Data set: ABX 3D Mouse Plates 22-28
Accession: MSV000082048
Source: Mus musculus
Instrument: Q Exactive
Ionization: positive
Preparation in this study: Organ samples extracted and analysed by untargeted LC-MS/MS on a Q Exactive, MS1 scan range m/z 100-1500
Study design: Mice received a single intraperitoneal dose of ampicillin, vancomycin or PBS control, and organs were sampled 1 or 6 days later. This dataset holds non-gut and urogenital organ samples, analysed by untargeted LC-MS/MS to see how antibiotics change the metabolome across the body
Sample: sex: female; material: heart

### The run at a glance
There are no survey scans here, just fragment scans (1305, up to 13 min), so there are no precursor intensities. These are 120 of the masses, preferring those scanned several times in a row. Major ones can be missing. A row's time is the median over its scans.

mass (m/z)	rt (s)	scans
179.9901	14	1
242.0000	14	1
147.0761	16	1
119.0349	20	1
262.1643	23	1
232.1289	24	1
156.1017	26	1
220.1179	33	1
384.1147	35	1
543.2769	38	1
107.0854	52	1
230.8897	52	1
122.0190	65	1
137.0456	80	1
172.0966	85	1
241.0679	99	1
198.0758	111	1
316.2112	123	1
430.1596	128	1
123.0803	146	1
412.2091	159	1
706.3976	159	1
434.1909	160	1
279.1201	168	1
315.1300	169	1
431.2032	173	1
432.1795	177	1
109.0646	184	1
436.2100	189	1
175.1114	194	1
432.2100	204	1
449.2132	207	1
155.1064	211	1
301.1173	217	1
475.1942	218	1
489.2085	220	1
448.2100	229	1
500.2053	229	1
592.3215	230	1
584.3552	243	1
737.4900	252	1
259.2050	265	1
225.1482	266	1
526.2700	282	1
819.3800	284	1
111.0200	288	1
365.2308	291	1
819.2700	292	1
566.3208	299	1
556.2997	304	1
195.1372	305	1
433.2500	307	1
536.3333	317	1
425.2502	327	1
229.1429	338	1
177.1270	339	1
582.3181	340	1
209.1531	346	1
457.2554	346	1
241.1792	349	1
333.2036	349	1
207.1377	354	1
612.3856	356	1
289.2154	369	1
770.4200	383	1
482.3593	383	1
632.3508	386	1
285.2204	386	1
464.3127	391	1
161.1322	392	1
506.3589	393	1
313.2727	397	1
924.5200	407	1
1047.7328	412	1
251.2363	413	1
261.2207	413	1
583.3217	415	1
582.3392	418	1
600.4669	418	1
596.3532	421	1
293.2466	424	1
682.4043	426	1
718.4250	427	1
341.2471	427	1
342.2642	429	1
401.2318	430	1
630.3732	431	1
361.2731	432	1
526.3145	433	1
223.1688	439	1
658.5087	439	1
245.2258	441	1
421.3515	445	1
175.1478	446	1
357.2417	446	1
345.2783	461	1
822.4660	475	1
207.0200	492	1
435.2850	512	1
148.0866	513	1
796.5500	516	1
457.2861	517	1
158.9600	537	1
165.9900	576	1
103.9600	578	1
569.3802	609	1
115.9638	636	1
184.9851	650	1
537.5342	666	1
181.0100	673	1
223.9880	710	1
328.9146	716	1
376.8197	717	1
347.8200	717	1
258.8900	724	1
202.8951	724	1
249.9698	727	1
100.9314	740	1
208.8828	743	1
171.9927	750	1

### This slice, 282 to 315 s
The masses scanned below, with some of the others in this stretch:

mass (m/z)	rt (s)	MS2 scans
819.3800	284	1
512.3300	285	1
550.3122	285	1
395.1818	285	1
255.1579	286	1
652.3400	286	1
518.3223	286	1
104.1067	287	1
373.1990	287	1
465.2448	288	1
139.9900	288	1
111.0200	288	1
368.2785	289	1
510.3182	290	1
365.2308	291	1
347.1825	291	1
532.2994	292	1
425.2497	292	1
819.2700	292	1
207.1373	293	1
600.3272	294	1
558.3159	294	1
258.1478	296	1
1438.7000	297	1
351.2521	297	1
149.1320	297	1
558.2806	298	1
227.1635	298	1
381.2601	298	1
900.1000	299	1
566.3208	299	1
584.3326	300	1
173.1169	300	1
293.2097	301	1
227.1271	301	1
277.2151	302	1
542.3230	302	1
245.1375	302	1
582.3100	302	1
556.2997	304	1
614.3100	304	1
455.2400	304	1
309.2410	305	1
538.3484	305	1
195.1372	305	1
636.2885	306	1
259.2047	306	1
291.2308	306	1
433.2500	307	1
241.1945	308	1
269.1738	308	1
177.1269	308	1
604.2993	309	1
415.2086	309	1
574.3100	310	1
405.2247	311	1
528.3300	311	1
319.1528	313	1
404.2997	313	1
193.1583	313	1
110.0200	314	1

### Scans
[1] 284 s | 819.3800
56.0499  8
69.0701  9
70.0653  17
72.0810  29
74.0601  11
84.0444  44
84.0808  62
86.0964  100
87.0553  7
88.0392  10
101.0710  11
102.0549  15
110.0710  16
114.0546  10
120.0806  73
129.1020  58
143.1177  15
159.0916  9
By mass alone: 159.0916 C10H11N2+, 143.1177 C7H15N2O+, 129.1020 C6H13N2O+, 120.0806 C8H10N+, 114.0546 C5H8NO2+, 110.0710 C5H8N3+, 102.0549 C4H8NO2+, 101.0710 C4H9N2O+, 88.0392 C3H6NO2+, 87.0553 C3H7N2O+, 86.0964 C5H12N+, 84.0808 C5H10N+, 84.0444 C4H6NO+, 74.0601 C3H8NO+, 72.0810 C4H10N+, 70.0653 C4H8N+, 69.0701 C5H9+, 56.0499 C3H6N+. Commonly read as 120.0806 (phenylalanine immonium), 110.0710 (histidine immonium), 84.0808 (lysine or pipecolate immonium), though other structures fit. No formula scored well. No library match.

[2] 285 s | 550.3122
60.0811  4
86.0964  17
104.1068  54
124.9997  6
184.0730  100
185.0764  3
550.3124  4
Composition C26H49NO9P+; not identified further. Estimated probability 0.93. Likely class: Glycerophospholipids.
Fragment ions:
60.0811: C3H10N+
86.0964: C5H12N+
104.1068: C5H14NO+
124.9997: C2H6O4P+
184.0730: C5H15NO4P+
550.3124: C26H49NO9P+ (precursor)

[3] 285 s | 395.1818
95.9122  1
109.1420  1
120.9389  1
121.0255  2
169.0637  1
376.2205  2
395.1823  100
Tentative composition C22H28NaO5+.

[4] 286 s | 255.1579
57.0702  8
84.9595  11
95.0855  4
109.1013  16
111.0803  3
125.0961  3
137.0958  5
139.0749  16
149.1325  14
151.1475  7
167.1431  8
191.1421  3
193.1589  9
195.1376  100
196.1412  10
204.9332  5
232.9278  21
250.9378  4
C14H23O4+; most likely C14H22O4 as [M+H]+. No structure assigned. Estimated probability 0.90.
Fragment ions:
57.0702: C4H9+
109.1013: C8H13+
137.0958: C9H13O+
139.0749: C8H11O2+
149.1325: C11H17+
151.1475: C11H19+
167.1431: C11H19O+
193.1589: C13H21O+
195.1376: C12H19O2+

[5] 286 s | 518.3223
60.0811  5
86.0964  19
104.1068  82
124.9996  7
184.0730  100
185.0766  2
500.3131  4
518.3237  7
Level 3: LPC 18:3 | C26H48NO7P | [M+H]+.
Fragment ions:
60.0811: C3H10N+
86.0964: C5H12N+
104.1068: C5H14NO+
124.9996: C2H6O4P+
184.0730: C5H15NO4P+
518.3237: C26H49NO7P+ (precursor)

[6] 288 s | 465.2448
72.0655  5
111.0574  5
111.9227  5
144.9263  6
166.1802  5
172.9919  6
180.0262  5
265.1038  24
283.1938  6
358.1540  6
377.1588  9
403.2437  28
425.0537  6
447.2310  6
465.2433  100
Tentative composition C23H38NaO8+.

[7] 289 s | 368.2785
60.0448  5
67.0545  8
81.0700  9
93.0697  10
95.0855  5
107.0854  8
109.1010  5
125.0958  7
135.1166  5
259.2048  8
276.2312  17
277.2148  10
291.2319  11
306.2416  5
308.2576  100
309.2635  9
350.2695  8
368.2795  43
Composition C21H38NO4+; not identified further. Estimated probability 1.00.
Fragment ions:
60.0448: C2H6NO+
67.0545: C5H7+
81.0700: C6H9+
93.0697: C7H9+
95.0855: C7H11+
107.0854: C8H11+
109.1010: C8H13+
125.0958: C8H13O+
135.1166: C10H15+
259.2048: C18H27O+
276.2312: C18H30NO+
277.2148: C18H29O2+
291.2319: C19H31O2+
306.2416: C19H32NO2+
308.2576: C19H34NO2+
350.2695: C21H36NO3+
368.2795: C21H38NO4+ (precursor)

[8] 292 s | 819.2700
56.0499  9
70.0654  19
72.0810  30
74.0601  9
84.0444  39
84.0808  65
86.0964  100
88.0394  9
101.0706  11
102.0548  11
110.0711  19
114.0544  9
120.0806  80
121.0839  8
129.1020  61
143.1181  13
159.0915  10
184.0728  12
By mass alone: 159.0915 C10H11N2+, 143.1181 C7H15N2O+, 129.1020 C6H13N2O+, 120.0806 C8H10N+, 114.0544 C5H8NO2+, 110.0711 C5H8N3+, 102.0548 C4H8NO2+, 101.0706 C4H9N2O+, 88.0394 C3H6NO2+, 86.0964 C5H12N+, 84.0808 C5H10N+, 84.0444 C4H6NO+, 74.0601 C3H8NO+, 72.0810 C4H10N+, 70.0654 C4H8N+, 56.0499 C3H6N+. Commonly read as 120.0806 (phenylalanine immonium), 110.0711 (histidine immonium), 84.0808 (lysine or pipecolate immonium), though other structures fit. No formula scored well. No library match.

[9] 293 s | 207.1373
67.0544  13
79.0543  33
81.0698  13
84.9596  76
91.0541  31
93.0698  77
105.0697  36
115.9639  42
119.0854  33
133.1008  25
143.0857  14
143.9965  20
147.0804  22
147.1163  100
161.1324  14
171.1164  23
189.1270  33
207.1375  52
Composition C13H19O2+; not identified further. Estimated probability 1.00.
Fragment ions:
67.0544: C5H7+
79.0543: C6H7+
81.0698: C6H9+
91.0541: C7H7+
93.0698: C7H9+
105.0697: C8H9+
119.0854: C9H11+
133.1008: C10H13+
143.0857: C11H11+
147.0804: C10H11O+
147.1163: C11H15+
161.1324: C12H17+
171.1164: C13H15+
189.1270: C13H17O+
207.1375: C13H19O2+ (precursor)

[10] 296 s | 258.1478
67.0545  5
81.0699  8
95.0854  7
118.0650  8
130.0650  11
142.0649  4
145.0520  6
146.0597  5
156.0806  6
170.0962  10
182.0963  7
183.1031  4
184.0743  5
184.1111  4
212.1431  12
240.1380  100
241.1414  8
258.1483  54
C16H20NO2+; most likely C16H19NO2 as [M+H]+. No structure assigned. Estimated probability 0.82.
Fragment ions:
67.0545: C5H7+
81.0699: C6H9+
95.0854: C7H11+
118.0650: C8H8N+
130.0650: C9H8N+
146.0597: C9H8NO+
156.0806: C11H10N+
170.0962: C12H12N+
182.0963: C13H12N+
212.1431: C15H18N+
240.1380: C16H18NO+
258.1483: C16H20NO2+ (precursor)

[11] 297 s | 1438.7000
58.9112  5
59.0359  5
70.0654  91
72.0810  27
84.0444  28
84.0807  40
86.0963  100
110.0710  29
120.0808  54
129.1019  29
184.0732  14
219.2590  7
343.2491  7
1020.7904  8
By mass alone: 129.1019 C6H13N2O+, 120.0808 C8H10N+, 110.0710 C5H8N3+, 86.0963 C5H12N+, 84.0807 C5H10N+, 84.0444 C4H6NO+, 72.0810 C4H10N+, 70.0654 C4H8N+. Commonly read as 120.0808 (phenylalanine immonium), 110.0710 (histidine immonium), 84.0807 (lysine or pipecolate immonium), though other structures fit. No formula scored well. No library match.

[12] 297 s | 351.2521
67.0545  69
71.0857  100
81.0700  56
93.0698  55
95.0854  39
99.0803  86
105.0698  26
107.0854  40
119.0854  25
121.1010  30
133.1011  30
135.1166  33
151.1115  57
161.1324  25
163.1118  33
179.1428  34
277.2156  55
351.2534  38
Composition C21H35O4+; not identified further. Estimated probability 1.00.
Fragment ions:
67.0545: C5H7+
71.0857: C5H11+
81.0700: C6H9+
93.0698: C7H9+
95.0854: C7H11+
99.0803: C6H11O+
105.0698: C8H9+
107.0854: C8H11+
119.0854: C9H11+
121.1010: C9H13+
133.1011: C10H13+
135.1166: C10H15+
151.1115: C10H15O+
161.1324: C12H17+
163.1118: C11H15O+
179.1428: C12H19O+
277.2156: C18H29O2+
351.2534: C21H35O4+ (precursor)

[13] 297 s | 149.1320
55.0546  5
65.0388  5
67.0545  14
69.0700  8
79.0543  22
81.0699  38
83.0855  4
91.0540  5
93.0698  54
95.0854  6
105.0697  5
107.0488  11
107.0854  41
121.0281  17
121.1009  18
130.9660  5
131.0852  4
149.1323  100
Composition C11H17+; not identified further. Estimated probability 1.00.
Fragment ions:
55.0546: C4H7+
65.0388: C5H5+
67.0545: C5H7+
69.0700: C5H9+
79.0543: C6H7+
81.0699: C6H9+
83.0855: C6H11+
91.0540: C7H7+
93.0698: C7H9+
95.0854: C7H11+
105.0697: C8H9+
107.0854: C8H11+
121.1009: C9H13+
149.1323: C11H17+ (precursor)

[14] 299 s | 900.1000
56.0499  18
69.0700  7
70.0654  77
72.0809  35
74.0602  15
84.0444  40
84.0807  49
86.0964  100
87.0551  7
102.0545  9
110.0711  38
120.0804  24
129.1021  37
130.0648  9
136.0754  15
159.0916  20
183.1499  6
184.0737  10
By mass alone: 159.0916 C10H11N2+, 136.0754 C8H10NO+, 130.0648 C9H8N+, 129.1021 C6H13N2O+, 120.0804 C8H10N+, 110.0711 C5H8N3+, 102.0545 C4H8NO2+, 87.0551 C3H7N2O+, 86.0964 C5H12N+, 84.0807 C5H10N+, 84.0444 C4H6NO+, 74.0602 C3H8NO+, 72.0809 C4H10N+, 70.0654 C4H8N+, 69.0700 C5H9+, 56.0499 C3H6N+. Commonly read as 159.0916 (tryptophan immonium), 120.0804 (phenylalanine immonium), 110.0711 (histidine immonium), though other structures fit. No formula scored well. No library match.

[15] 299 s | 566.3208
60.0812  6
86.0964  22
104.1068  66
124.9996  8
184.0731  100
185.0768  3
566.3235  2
Composition C28H50NNaO7P+; not identified further. Estimated probability 0.98. Likely class: Glycerophospholipids.
Fragment ions:
60.0812: C3H10N+
86.0964: C5H12N+
104.1068: C5H14NO+
566.3235: C28H50NNaO7P+ (precursor)

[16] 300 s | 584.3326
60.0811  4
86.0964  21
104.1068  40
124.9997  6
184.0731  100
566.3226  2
Tentatively the lipid LPC 22:6;O (C30H50NO8P, [M+H]+). Estimated probability 0.58.
Fragment ions:
60.0811: C3H10N+
86.0964: C5H12N+
104.1068: C5H14NO+
124.9997: C2H6O4P+
184.0731: C5H15NO4P+

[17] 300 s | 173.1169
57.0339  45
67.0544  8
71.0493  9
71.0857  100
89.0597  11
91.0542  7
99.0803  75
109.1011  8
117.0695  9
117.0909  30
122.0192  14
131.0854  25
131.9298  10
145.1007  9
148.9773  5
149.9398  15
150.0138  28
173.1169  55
Composition C9H17O3+; not identified further. Estimated probability 1.00.
Fragment ions:
57.0339: C3H5O+
67.0544: C5H7+
71.0493: C4H7O+
71.0857: C5H11+
89.0597: C4H9O2+
91.0542: C7H7+
99.0803: C6H11O+
109.1011: C8H13+
117.0909: C6H13O2+
173.1169: C9H17O3+ (precursor)
Structure candidates, most likely first:
0.28 [(2R)-2,3-dihydroxypropyl] hexanoate, CCCCCC(=O)OCC(O)CO as [M+H-H2O]+
0.07 oxiran-2-ylmethyl hexanoate, CCCCCC(=O)OCC1CO1 as [M+H]+
0.65 other

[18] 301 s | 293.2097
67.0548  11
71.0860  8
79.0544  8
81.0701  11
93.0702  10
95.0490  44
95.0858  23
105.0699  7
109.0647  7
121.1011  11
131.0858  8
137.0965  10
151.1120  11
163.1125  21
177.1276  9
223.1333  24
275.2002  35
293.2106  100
Composition C18H29O3+; not identified further. Estimated probability 1.00.
Fragment ions:
67.0548: C5H7+
71.0860: C5H11+
79.0544: C6H7+
81.0701: C6H9+
93.0702: C7H9+
95.0490: C6H7O+
95.0858: C7H11+
105.0699: C8H9+
109.0647: C7H9O+
121.1011: C9H13+
131.0858: C10H11+
137.0965: C9H13O+
151.1120: C10H15O+
177.1276: C12H17O+
223.1333: C13H19O3+
275.2002: C18H27O2+
293.2106: C18H29O3+ (precursor)

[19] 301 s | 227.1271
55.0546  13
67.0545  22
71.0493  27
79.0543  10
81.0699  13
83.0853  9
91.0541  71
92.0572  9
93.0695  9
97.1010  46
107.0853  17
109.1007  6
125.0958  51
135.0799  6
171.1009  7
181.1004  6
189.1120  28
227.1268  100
Composition C12H19O4+; not identified further. Estimated probability 0.99.
Fragment ions:
55.0546: C4H7+
67.0545: C5H7+
71.0493: C4H7O+
79.0543: C6H7+
81.0699: C6H9+
83.0853: C6H11+
91.0541: C7H7+
93.0695: C7H9+
97.1010: C7H13+
107.0853: C8H11+
109.1007: C8H13+
125.0958: C8H13O+
135.0799: C9H11O+
171.1009: C9H15O3+
189.1120: C9H17O4+
227.1268: C12H19O4+ (precursor)

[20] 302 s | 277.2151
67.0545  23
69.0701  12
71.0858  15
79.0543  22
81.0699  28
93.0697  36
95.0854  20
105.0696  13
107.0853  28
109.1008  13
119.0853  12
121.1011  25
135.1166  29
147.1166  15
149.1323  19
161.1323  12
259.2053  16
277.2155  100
Composition C18H29O2+; not identified further. Possibly formed in the source. Estimated probability 1.00.
Fragment ions:
67.0545: C5H7+
69.0701: C5H9+
71.0858: C5H11+
79.0543: C6H7+
81.0699: C6H9+
93.0697: C7H9+
95.0854: C7H11+
105.0696: C8H9+
107.0853: C8H11+
109.1008: C8H13+
119.0853: C9H11+
121.1011: C9H13+
135.1166: C10H15+
147.1166: C11H15+
149.1323: C11H17+
161.1323: C12H17+
259.2053: C18H27O+
277.2155: C18H29O2+ (precursor)

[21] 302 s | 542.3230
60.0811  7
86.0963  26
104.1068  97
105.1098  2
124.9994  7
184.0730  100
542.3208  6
Fragments are those of a lysophosphatidylcholine. Mass fits LPC 20:5, C28H48NO7P, as [M+H]+. The chain is known only by its carbons and double bonds.
Fragment ions:
60.0811: C3H10N+
86.0963: C5H12N+
104.1068: C5H14NO+
124.9994: C2H6O4P+
184.0730: C5H15NO4P+
542.3208: C28H49NO7P+ (precursor)

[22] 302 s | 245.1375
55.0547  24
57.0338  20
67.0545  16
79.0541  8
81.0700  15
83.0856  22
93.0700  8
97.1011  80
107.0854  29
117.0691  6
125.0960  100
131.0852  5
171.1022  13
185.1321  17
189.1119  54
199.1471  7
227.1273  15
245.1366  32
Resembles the [M+H]+ spectrum of Diethyl 2-methyl-3-oxosuccinate (CCOC(=O)C(=O)C(C)C(=O)OCC, m/z 203.0914); the precursor differs by +C3H6. Likely C12H20O5, observed as [M+H]+. The formula is firmer than the structure.
Fragment ions:
55.0547: C4H7+
57.0338: C3H5O+
67.0545: C5H7+
79.0541: C6H7+
81.0700: C6H9+
83.0856: C6H11+
93.0700: C7H9+
97.1011: C7H13+
107.0854: C8H11+
125.0960: C8H13O+
171.1022: C9H15O3+
189.1119: C9H17O4+
245.1366: C12H21O5+ (precursor)

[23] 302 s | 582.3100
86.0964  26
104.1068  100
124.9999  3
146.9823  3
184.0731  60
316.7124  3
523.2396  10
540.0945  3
By mass alone: 104.1068 C5H14NO+, 86.0964 C5H12N+. Commonly read as 104.1068 (choline), though other structures fit. No formula scored well. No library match.

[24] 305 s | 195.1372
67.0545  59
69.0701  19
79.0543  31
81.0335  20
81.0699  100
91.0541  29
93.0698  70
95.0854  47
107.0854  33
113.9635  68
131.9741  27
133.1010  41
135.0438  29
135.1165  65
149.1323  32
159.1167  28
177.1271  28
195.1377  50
Composition C12H19O2+; not identified further. Estimated probability 1.00. Likely class: Lactones.
Fragment ions:
67.0545: C5H7+
69.0701: C5H9+
79.0543: C6H7+
81.0335: C5H5O+
81.0699: C6H9+
91.0541: C7H7+
93.0698: C7H9+
95.0854: C7H11+
107.0854: C8H11+
133.1010: C10H13+
135.1165: C10H15+
149.1323: C11H17+
159.1167: C12H15+
177.1271: C12H17O+
195.1377: C12H19O2+ (precursor)

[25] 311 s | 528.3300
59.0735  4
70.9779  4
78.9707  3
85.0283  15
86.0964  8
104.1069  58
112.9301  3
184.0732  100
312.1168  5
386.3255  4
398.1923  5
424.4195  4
Tentatively the lipid LPC 16:0;O2 (C24H50NO9P, [M+H]+). Estimated probability 0.84.
Fragment ions:
85.0283: C4H5O2+
86.0964: C5H12N+
104.1069: C5H14NO+
184.0732: C5H15NO4P+
386.3255: C22H44NO4+
398.1923: C16H33NO8P+

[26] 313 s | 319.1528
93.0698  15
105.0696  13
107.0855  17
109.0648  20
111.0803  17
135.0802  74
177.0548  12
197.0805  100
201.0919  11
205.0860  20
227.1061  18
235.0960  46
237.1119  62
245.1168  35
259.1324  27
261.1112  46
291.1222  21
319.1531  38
Composition C18H23O5+; not identified further. Estimated probability 0.92.
Fragment ions:
93.0698: C7H9+
105.0696: C8H9+
107.0855: C8H11+
109.0648: C7H9O+
111.0803: C7H11O+
135.0802: C9H11O+
177.0548: C10H9O3+
197.0805: C10H13O4+
205.0860: C12H13O3+
227.1061: C15H15O2+
235.0960: C13H15O4+
237.1119: C13H17O4+
245.1168: C15H17O3+
259.1324: C16H19O3+
261.1112: C15H17O4+
291.1222: C16H19O5+
319.1531: C18H23O5+ (precursor)

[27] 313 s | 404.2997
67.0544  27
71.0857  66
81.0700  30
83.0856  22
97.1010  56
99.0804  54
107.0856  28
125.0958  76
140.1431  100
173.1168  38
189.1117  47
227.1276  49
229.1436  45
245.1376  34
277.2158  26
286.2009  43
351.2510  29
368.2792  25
Tentative composition C21H42NO6+. Estimated probability 0.75.
Fragment ions:
67.0544: C5H7+
71.0857: C5H11+
81.0700: C6H9+
83.0856: C6H11+
97.1010: C7H13+
99.0804: C6H11O+
107.0856: C8H11+
125.0958: C8H13O+
140.1431: C9H18N+
173.1168: C9H17O3+
189.1117: C9H17O4+
229.1436: C12H21O4+
245.1376: C12H21O5+
277.2158: C18H29O2+
286.2009: C15H28NO4+
368.2792: C21H38NO4+

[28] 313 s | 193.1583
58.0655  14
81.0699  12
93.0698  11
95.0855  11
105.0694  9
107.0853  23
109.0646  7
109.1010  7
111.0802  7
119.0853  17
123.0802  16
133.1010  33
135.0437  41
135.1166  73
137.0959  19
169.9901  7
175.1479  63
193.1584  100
Composition C13H21O+; not identified further. Estimated probability 1.00. Likely class: Prenol lipids.
Fragment ions:
81.0699: C6H9+
93.0698: C7H9+
95.0855: C7H11+
105.0694: C8H9+
107.0853: C8H11+
109.0646: C7H9O+
109.1010: C8H13+
111.0802: C7H11O+
119.0853: C9H11+
123.0802: C8H11O+
133.1010: C10H13+
135.1166: C10H15+
137.0959: C9H13O+
175.1479: C13H19+
193.1584: C13H21O+ (precursor)
Structure candidates, most likely first:
0.15 Ionone, CC(=O)C=CC1C(C)=CCCC1(C)C as [M+H]+
0.03 4-(6,6-dimethyl-2-bicyclo[3.1.1]hept-2-enyl)butan-2-one, CC(=O)CCC1=CCC2CC1C2(C)C as [M+H]+
0.03 C=C1CCC(O)C(C)(C)C1CCC(C)=O as [M+H-H2O]+
0.79 other

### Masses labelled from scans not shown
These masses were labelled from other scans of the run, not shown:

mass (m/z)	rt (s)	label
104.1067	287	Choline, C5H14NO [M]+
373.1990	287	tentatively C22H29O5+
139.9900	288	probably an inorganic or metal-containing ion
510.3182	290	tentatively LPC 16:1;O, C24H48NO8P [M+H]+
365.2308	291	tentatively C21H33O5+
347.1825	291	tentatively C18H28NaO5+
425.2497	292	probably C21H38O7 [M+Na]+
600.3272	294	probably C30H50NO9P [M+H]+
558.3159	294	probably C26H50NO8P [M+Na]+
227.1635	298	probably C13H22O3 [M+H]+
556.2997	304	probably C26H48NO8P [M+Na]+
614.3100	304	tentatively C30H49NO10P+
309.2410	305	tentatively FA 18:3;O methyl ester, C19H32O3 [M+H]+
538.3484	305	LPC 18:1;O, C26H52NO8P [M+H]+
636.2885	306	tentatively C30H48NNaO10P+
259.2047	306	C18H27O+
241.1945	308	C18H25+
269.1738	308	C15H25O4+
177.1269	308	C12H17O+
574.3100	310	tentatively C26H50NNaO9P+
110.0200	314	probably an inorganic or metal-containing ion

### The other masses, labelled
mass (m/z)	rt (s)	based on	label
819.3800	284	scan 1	unassigned
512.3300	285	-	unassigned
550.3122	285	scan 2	C26H49NO9P+
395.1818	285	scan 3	tentatively C22H28NaO5+
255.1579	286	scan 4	probably C14H22O4 [M+H]+
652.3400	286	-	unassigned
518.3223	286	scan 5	LPC 18:3, C26H48NO7P [M+H]+
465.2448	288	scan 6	tentatively C23H38NaO8+
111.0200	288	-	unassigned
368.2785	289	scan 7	C21H38NO4+
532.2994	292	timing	probably [M+Na]+ of the molecule that gives 510.3182 (tentatively LPC 16:1;O)
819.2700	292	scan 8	unassigned
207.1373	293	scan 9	C13H19O2+
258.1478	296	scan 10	probably C16H19NO2 [M+H]+
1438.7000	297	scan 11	unassigned
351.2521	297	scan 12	C21H35O4+
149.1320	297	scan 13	C11H17+
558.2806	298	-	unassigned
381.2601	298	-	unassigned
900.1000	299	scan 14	unassigned
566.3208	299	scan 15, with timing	C28H50NNaO7P+, though it may just be [M+H-H2O]+ of the molecule that gives 584.3326 (tentatively LPC 22:6;O)
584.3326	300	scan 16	tentatively LPC 22:6;O, C30H50NO8P [M+H]+
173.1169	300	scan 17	C9H17O3+
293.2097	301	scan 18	C18H29O3+
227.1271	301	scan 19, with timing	probably [M+H-H2O]+ of the molecule that gives 245.1375 (C12H20O5)
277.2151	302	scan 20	C18H29O2+
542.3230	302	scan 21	LPC 20:5, C28H48NO7P [M+H]+
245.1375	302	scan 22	probably C12H20O5 [M+H]+
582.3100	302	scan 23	unassigned
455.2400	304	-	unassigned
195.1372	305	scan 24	C12H19O2+
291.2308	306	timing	probably [M+H-H2O]+ of the molecule that gives 309.2410 (tentatively FA 18:3;O methyl ester)
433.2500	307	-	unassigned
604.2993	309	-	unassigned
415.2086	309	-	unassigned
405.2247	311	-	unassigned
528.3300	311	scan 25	tentatively LPC 16:0;O2, C24H50NO9P [M+H]+
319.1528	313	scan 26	C18H23O5+
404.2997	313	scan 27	tentatively C21H42NO6+
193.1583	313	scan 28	C13H21O+

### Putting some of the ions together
- At 290 s, 2 masses probably come from one molecule, tentatively LPC 16:1;O (C24H48NO8P): 510.3182 [M+H]+ and 532.2994 [M+Na]+.
- At 302 s, 2 masses probably come from one molecule, C12H20O5: 245.1375 [M+H]+ and 227.1271 [M+H-H2O]+.
- At 305 s, 2 masses probably come from one molecule, tentatively FA 18:3;O methyl ester (C19H32O3): 309.2410 [M+H]+ and 291.2308 [M+H-H2O]+.